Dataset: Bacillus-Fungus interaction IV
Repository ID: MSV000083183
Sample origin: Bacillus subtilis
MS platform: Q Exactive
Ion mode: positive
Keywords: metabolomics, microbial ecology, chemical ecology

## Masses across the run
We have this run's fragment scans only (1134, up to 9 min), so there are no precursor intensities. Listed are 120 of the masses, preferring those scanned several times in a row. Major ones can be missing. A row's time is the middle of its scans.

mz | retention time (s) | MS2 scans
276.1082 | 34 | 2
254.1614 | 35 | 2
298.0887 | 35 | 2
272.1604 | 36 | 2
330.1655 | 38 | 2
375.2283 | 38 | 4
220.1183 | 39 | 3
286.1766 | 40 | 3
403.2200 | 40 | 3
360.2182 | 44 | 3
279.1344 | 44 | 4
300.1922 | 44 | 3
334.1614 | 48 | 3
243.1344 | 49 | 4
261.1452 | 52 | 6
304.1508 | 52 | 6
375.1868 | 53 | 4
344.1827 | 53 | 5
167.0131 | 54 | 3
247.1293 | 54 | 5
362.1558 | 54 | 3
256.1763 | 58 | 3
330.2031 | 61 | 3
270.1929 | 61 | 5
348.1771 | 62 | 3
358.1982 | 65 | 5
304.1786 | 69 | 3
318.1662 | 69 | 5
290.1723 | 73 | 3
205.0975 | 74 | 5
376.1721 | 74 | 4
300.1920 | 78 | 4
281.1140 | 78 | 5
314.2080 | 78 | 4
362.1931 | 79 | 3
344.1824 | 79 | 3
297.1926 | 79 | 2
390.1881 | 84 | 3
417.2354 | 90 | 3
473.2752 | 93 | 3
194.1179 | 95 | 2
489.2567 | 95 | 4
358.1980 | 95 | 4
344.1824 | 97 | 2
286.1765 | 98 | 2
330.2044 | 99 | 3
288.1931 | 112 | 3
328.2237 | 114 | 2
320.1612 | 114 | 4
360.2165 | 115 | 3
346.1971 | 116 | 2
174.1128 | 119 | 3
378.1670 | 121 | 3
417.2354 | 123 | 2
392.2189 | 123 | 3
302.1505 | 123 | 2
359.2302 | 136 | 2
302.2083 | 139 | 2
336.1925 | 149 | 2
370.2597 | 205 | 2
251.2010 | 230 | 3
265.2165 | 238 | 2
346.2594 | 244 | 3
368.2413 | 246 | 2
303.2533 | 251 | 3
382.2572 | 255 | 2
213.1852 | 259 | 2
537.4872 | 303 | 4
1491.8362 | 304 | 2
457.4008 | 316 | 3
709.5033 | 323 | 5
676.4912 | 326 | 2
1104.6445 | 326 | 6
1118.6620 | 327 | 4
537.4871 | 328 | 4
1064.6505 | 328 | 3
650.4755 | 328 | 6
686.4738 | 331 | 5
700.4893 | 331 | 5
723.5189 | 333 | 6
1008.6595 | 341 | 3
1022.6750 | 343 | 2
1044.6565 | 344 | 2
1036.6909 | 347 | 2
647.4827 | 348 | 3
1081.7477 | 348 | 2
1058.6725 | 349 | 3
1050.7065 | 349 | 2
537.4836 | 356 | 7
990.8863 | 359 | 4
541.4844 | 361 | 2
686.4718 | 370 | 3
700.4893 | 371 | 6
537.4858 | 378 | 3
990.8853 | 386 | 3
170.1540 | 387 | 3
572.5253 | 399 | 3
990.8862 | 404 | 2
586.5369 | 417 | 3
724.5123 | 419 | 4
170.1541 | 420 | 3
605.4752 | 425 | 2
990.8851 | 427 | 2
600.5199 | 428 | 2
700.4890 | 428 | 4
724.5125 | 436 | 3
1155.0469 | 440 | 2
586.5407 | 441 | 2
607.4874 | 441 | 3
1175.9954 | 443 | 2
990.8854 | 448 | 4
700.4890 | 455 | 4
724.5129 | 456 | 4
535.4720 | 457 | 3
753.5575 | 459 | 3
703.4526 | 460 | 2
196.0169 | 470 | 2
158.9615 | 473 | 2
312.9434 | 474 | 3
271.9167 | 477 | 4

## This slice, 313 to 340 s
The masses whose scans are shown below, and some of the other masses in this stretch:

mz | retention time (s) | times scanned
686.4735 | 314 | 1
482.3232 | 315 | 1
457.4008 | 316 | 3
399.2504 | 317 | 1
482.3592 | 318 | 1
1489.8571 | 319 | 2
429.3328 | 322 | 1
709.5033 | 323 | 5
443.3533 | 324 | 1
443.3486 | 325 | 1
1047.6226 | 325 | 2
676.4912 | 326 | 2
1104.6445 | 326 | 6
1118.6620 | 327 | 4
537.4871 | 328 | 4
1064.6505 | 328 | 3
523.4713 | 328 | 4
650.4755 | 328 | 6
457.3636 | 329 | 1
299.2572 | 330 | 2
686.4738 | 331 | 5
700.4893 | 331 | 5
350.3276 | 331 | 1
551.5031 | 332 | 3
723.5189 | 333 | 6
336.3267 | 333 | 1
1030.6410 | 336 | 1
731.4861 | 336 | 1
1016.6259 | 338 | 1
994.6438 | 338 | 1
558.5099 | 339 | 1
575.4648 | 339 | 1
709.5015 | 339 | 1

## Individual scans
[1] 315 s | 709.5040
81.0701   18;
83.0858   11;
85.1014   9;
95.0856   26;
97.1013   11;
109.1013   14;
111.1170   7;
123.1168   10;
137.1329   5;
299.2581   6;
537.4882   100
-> Likely formula C37H73O10P ([M+H]+, ion C37H74O10P+). Confidence 0.98. Likely class: Glycerophospholipids.
Peak assignments: 537.4882 C34H65O4+; 299.2581 C18H35O3+; 137.1329 C10H17+; 123.1168 C9H15+; 111.1170 C8H15+; 109.1013 C8H13+; 97.1013 C7H13+; 95.0856 C7H11+; 85.1014 C6H13+; 83.0858 C6H11+; 81.0701 C6H9+

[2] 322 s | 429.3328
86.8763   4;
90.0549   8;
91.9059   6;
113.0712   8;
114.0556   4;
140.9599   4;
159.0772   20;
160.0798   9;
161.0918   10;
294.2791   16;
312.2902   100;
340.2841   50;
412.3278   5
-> Likely formula C23H44N2O5 ([M+H]+, ion C23H45N2O5+). Confidence 0.96. Likely class: Carboxylic acids and derivatives.
Ranked candidates for C23H44N2O5 [M+H]+: CCCCCCCCCCCCCCC(O)CC(=O)NC(C)C(=O)NC(C)C(=O)O (in silico) 17%; none of these 83%
Peak assignments: 340.2841 C20H38NO3+ (C3H7NO2 lost); 312.2902 C19H38NO2+; 294.2791 C19H36NO+; 161.0918 C6H13N2O3+; 159.0772 C6H11N2O3+; 114.0556 C5H8NO2+; 113.0712 C5H9N2O+; 90.0549 C3H8NO2+

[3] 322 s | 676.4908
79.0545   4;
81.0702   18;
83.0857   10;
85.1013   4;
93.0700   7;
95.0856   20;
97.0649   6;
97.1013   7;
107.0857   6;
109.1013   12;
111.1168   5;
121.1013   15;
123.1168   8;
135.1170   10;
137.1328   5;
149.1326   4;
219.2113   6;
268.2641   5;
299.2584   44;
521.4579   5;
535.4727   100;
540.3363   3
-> PE 31:1, C36H70NO8P, [M+H]+; phosphatidylethanolamine by its class-specific fragments.
Peak assignments: 535.4727 C34H63O4+; 521.4579 C33H61O4+; 299.2584 C18H35O3+; 268.2641 C17H34NO+; 219.2113 C16H27+; 137.1328 C10H17+; 135.1170 C10H15+; 123.1168 C9H15+; 121.1013 C9H13+; 111.1168 C8H15+; 109.1013 C8H13+; 107.0857 C8H11+; 97.1013 C7H13+; 97.0649 C6H9O+; 95.0856 C7H11+; 93.0700 C7H9+; 83.0857 C6H11+; 81.0702 C6H9+

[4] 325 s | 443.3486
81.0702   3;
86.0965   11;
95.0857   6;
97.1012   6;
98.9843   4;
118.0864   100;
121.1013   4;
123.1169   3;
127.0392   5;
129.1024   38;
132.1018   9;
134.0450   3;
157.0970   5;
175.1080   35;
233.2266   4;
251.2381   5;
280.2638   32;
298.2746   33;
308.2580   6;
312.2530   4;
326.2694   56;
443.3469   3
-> Likely formula C24H46N2O5 ([M+H]+, ion C24H47N2O5+). Confidence 0.98. Likely class: Carboxylic acids and derivatives.
Ranked candidates for C24H46N2O5 [M+H]+: CCCCCCCCCCCCCCC(O)CC(=O)NCC(=O)NC(C(=O)O)C(C)C (in silico) 22%; none of these 78%
Peak assignments: 443.3469 precursor; 326.2694 C19H36NO3+; 308.2580 C19H34NO2+; 298.2746 C18H36NO2+; 280.2638 C18H34NO+; 251.2381 C17H31O+; 233.2266 C17H29+; 175.1080 C7H15N2O3+; 157.0970 C7H13N2O2+; 132.1018 C6H14NO2+; 129.1024 C6H13N2O+; 127.0392 C6H7O3+; 121.1013 C9H13+; 118.0864 C5H12NO2+; 97.1012 C7H13+; 95.0857 C7H11+; 86.0965 C5H12N+

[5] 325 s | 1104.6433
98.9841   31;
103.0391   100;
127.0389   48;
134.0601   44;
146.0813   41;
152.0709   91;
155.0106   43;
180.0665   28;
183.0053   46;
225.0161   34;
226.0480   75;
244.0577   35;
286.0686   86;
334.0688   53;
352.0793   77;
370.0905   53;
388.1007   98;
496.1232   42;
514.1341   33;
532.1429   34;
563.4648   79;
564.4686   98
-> Small ions: 152.0709 C8H10NO2+, 146.0813 C6H12NO3+, 127.0389 C6H7O3+, 103.0391 C4H7O3+. No confident formula. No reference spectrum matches.

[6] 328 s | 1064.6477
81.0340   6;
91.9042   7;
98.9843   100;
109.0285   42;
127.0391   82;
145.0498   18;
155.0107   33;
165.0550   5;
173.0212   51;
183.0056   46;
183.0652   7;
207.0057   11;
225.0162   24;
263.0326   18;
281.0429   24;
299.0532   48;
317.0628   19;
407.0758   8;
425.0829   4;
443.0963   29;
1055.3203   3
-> Tentative composition C50H99NO20P+. This ion alone may not settle the call. Confidence 0.63.
Peak assignments: 443.0963 C15H24O13P+; 317.0628 C9H18O10P+; 299.0532 C9H16O9P+; 281.0429 C9H14O8P+; 263.0326 C9H12O7P+; 225.0162 C6H10O7P+; 207.0057 C6H8O6P+; 183.0652 C9H11O4+; 183.0056 C4H8O6P+; 173.0212 C3H10O6P+; 165.0550 C9H9O3+; 155.0107 C3H8O5P+; 145.0498 C6H9O4+; 127.0391 C6H7O3+; 109.0285 C6H5O2+; 98.9843 H4O4P+; 81.0340 C5H5O+

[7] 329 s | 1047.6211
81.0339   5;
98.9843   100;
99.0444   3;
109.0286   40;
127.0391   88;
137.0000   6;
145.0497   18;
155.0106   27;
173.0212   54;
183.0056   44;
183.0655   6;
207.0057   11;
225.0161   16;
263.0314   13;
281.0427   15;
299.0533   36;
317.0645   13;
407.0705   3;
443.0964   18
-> Tentative composition C50H96O20P+. Confidence 0.70.
Peak assignments: 317.0645 C9H18O10P+; 299.0533 C9H16O9P+; 281.0427 C9H14O8P+; 263.0314 C9H12O7P+; 225.0161 C6H10O7P+; 207.0057 C6H8O6P+; 183.0655 C9H11O4+; 183.0056 C4H8O6P+; 173.0212 C3H10O6P+; 155.0106 C3H8O5P+; 145.0497 C6H9O4+; 137.0000 C3H6O4P+; 127.0391 C6H7O3+; 109.0286 C6H5O2+; 98.9843 H4O4P+; 81.0339 C5H5O+

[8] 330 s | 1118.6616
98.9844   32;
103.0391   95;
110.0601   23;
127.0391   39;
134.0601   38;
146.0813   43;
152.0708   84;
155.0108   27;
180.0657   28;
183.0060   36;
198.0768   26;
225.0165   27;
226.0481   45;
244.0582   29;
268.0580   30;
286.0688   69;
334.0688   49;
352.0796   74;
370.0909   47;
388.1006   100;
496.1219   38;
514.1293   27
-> Small ions: 152.0708 C8H10NO2+, 146.0813 C6H12NO3+, 127.0391 C6H7O3+, 110.0601 C6H8NO+, 103.0391 C4H7O3+. No confident formula. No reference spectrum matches.

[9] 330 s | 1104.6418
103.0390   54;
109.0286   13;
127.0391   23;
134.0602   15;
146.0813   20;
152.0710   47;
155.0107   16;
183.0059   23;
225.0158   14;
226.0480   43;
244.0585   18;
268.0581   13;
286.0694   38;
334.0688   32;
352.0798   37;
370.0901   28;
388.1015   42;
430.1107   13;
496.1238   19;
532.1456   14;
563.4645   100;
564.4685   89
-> Tentative composition C53H91N7NaO16+. This ion alone may not settle the call. Confidence 0.52.
Peak assignments: 225.0158 C11H6NaO4+; 152.0710 C8H10NO2+; 146.0813 C6H12NO3+; 134.0602 C8H8NO+; 127.0391 C6H7O3+; 109.0286 C6H5O2+; 103.0390 C4H7O3+

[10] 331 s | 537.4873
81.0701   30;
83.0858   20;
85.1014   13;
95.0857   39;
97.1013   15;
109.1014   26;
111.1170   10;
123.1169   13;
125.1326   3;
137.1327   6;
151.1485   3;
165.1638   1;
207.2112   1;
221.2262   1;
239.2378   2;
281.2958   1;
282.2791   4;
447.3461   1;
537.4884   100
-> Formula only (level 4): ion C34H65O4+; adduct uncertain.
Peak assignments: 537.4884 precursor; 239.2378 C16H31O+; 151.1485 C11H19+; 137.1327 C10H17+; 125.1326 C9H17+; 123.1169 C9H15+; 111.1170 C8H15+; 109.1014 C8H13+; 97.1013 C7H13+; 95.0857 C7H11+; 85.1014 C6H13+; 83.0858 C6H11+; 81.0701 C6H9+

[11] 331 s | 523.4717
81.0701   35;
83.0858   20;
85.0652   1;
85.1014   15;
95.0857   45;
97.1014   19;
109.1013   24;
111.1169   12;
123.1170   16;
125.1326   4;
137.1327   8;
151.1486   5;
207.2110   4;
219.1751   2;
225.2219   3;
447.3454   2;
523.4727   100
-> Tentative composition C33H63O4+. Confidence 0.66.
Peak assignments: 523.4727 precursor; 225.2219 C15H29O+; 219.1751 C15H23O+; 207.2110 C15H27+; 151.1486 C11H19+; 137.1327 C10H17+; 125.1326 C9H17+; 123.1170 C9H15+; 111.1169 C8H15+; 109.1013 C8H13+; 97.1014 C7H13+; 95.0857 C7H11+; 85.1014 C6H13+; 83.0858 C6H11+; 81.0701 C6H9+

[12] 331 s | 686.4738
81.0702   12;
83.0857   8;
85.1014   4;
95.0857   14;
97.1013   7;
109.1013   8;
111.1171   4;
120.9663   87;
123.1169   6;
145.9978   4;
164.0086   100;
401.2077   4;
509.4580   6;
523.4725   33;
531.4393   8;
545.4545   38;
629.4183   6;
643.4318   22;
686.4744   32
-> Likely formula C35H70NO8P ([M+Na]+, ion C35H70NNaO8P+). Confidence 0.95. Likely class: Glycerophospholipids.
Peak assignments: 686.4744 precursor; 643.4318 C33H65NaO8P+ (C2H5N lost); 545.4545 C33H62NaO4+; 531.4393 C32H60NaO4+; 523.4725 C33H63O4+; 509.4580 C32H61O4+; 164.0086 C2H8NNaO4P+; 123.1169 C9H15+; 109.1013 C8H13+; 97.1013 C7H13+; 95.0857 C7H11+; 85.1014 C6H13+; 83.0857 C6H11+; 81.0702 C6H9+

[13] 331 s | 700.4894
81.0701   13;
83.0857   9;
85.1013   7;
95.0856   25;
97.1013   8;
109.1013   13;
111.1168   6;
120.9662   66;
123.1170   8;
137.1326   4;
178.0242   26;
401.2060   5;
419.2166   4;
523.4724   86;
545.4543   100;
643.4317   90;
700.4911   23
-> Likely formula C36H72NO8P ([M+Na]+, ion C36H72NNaO8P+). Confidence 0.95. Likely class: Glycerophospholipids.
Peak assignments: 700.4911 precursor; 643.4317 C33H65NaO8P+ (C3H7N lost); 545.4543 C33H62NaO4+; 523.4724 C33H63O4+; 401.2060 C18H35NaO6P+; 178.0242 C3H10NNaO4P+; 123.1170 C9H15+; 111.1168 C8H15+; 109.1013 C8H13+; 97.1013 C7H13+; 95.0856 C7H11+; 85.1013 C6H13+; 83.0857 C6H11+; 81.0701 C6H9+

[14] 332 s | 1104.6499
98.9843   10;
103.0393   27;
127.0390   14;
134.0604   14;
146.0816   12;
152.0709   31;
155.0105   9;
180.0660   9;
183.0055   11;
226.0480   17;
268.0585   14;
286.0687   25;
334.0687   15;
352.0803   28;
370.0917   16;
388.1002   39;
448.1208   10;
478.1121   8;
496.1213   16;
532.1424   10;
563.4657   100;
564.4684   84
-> Small ions: 152.0709 C8H10NO2+, 146.0816 C6H12NO3+, 127.0390 C6H7O3+, 103.0393 C4H7O3+. No confident formula. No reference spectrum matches.

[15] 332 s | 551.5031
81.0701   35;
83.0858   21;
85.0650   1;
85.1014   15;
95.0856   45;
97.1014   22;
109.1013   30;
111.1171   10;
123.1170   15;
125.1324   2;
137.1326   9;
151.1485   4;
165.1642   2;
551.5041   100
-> Tentative composition C35H67O4+. Confidence 0.70. Likely class: Glycerolipids.
Peak assignments: 551.5041 precursor; 151.1485 C11H19+; 137.1326 C10H17+; 125.1324 C9H17+; 123.1170 C9H15+; 111.1171 C8H15+; 109.1013 C8H13+; 97.1014 C7H13+; 95.0856 C7H11+; 85.1014 C6H13+; 83.0858 C6H11+; 81.0701 C6H9+

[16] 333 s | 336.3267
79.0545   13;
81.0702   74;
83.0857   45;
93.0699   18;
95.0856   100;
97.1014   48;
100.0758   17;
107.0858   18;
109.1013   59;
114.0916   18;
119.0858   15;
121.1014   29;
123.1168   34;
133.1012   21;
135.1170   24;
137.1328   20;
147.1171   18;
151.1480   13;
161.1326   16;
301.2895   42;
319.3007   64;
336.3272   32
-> Likely formula C22H41NO ([M+H]+, ion C22H42NO+). Confidence 0.95.
Peak assignments: 336.3272 precursor; 319.3007 C22H39O+ (NH3 lost); 301.2895 C22H37+ (H2O + NH3 lost); 161.1326 C12H17+; 151.1480 C11H19+; 147.1171 C11H15+; 137.1328 C10H17+; 135.1170 C10H15+; 133.1012 C10H13+; 123.1168 C9H15+; 121.1014 C9H13+; 119.0858 C9H11+; 114.0916 C6H12NO+; 109.1013 C8H13+; 107.0858 C8H11+; 100.0758 C5H10NO+; 97.1014 C7H13+; 95.0856 C7H11+; 93.0699 C7H9+; 83.0857 C6H11+; 81.0702 C6H9+; 79.0545 C6H7+

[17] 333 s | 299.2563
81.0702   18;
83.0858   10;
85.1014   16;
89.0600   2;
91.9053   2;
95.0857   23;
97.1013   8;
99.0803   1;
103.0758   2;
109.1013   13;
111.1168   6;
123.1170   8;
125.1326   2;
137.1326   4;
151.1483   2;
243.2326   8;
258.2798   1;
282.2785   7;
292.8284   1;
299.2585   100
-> Small ions: 151.1483 C11H19+, 137.1326 C10H17+, 125.1326 C9H17+, 123.1170 C9H15+, 111.1168 C8H15+, 109.1013 C8H13+, 97.1013 C7H13+, 95.0857 C7H11+, 89.0600 C4H9O2+, 85.1014 C6H13+, 83.0858 C6H11+, 81.0702 C6H9+. No confident formula. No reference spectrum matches.

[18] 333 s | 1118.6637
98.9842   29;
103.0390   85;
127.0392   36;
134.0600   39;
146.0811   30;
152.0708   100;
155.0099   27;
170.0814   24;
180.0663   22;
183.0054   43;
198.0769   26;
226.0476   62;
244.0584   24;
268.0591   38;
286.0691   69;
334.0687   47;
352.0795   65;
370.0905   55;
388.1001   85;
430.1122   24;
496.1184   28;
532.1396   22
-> Small ions: 170.0814 C8H12NO3+, 152.0708 C8H10NO2+, 146.0811 C6H12NO3+, 127.0392 C6H7O3+, 103.0390 C4H7O3+. No confident formula. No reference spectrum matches.

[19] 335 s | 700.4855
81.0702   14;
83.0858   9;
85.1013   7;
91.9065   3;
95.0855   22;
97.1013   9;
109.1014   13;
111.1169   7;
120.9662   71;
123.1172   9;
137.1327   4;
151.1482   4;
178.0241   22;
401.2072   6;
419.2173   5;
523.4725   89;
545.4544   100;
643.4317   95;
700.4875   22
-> Small ions: 123.1172 C9H15+, 111.1169 C8H15+, 109.1014 C8H13+, 97.1013 C7H13+, 95.0855 C7H11+, 85.1013 C6H13+, 83.0858 C6H11+, 81.0702 C6H9+. No confident formula. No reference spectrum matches.

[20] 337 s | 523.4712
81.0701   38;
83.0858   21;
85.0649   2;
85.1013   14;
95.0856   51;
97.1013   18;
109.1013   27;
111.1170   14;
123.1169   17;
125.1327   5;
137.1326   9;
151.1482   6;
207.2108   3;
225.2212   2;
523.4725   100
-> Tentative composition C33H63O4+. Confidence 0.66.
Peak assignments: 523.4725 precursor; 225.2212 C15H29O+; 207.2108 C15H27+; 151.1482 C11H19+; 137.1326 C10H17+; 125.1327 C9H17+; 123.1169 C9H15+; 111.1170 C8H15+; 109.1013 C8H13+; 97.1013 C7H13+; 95.0856 C7H11+; 85.1013 C6H13+; 83.0858 C6H11+; 81.0701 C6H9+

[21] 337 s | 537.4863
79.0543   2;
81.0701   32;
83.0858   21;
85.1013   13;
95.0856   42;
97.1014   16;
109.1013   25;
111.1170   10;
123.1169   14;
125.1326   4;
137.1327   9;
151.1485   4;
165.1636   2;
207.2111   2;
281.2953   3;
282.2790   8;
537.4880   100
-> Small ions: 151.1485 C11H19+, 137.1327 C10H17+, 125.1326 C9H17+, 123.1169 C9H15+, 111.1170 C8H15+, 109.1013 C8H13+, 97.1014 C7H13+, 95.0856 C7H11+, 85.1013 C6H13+, 83.0858 C6H11+, 81.0701 C6H9+. No confident formula. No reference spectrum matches.

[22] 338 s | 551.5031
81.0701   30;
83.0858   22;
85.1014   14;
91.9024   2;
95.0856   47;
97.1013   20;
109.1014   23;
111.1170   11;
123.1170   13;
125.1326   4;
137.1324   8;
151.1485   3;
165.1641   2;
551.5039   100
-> Tentative composition C35H67O4+. Confidence 0.70. Likely class: Glycerolipids.
Peak assignments: 551.5039 precursor; 151.1485 C11H19+; 137.1324 C10H17+; 125.1326 C9H17+; 123.1170 C9H15+; 111.1170 C8H15+; 109.1014 C8H13+; 97.1013 C7H13+; 95.0856 C7H11+; 85.1014 C6H13+; 83.0858 C6H11+; 81.0701 C6H9+

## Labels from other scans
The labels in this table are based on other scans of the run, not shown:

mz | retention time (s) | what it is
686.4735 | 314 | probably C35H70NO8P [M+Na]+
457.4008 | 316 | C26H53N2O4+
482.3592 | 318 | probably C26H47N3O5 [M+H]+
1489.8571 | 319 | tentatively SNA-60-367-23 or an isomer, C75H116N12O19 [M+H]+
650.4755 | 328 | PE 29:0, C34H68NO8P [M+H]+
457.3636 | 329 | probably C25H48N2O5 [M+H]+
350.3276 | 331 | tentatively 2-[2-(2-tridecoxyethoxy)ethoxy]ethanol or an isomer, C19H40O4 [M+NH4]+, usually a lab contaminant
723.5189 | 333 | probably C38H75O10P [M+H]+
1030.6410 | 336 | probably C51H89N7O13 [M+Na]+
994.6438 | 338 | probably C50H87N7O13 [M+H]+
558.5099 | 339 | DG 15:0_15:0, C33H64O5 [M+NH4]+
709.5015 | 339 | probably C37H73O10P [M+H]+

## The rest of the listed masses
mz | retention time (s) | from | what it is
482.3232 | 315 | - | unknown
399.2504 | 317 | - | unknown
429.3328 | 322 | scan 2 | probably C23H44N2O5 [M+H]+
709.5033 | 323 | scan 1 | probably C37H73O10P [M+H]+
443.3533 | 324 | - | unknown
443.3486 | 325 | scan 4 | probably C24H46N2O5 [M+H]+
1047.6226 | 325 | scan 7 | tentatively C50H96O20P+
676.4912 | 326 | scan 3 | PE 31:1, C36H70NO8P [M+H]+
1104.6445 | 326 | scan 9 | tentatively C53H91N7NaO16+
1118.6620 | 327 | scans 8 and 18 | unknown
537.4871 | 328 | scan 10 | C34H65O4+
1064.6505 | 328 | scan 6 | tentatively C50H99NO20P+
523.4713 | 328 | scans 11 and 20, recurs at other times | tentatively C33H63O4+ (perhaps background, or a peak's tail)
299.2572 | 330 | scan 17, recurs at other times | unknown (perhaps background, or a peak's tail)
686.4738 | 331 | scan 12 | probably C35H70NO8P [M+Na]+
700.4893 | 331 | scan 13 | probably C36H72NO8P [M+Na]+
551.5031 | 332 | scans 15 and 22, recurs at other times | tentatively C35H67O4+ (perhaps background, or a peak's tail)
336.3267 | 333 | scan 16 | probably C22H41NO [M+H]+
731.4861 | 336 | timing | probably [M+Na]+ of the molecule that gives 709.5015 (C37H73O10P)
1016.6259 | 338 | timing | probably [M+Na]+ of the molecule that gives 994.6438 (C50H87N7O13)
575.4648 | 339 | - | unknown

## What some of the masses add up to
- At 338 s, 2 masses probably come from one molecule, C50H87N7O13: 994.6438 [M+H]+ and 1016.6259 [M+Na]+.
- At 339 s, 2 masses probably come from one molecule, C37H73O10P: 709.5015 [M+H]+ and 731.4861 [M+Na]+.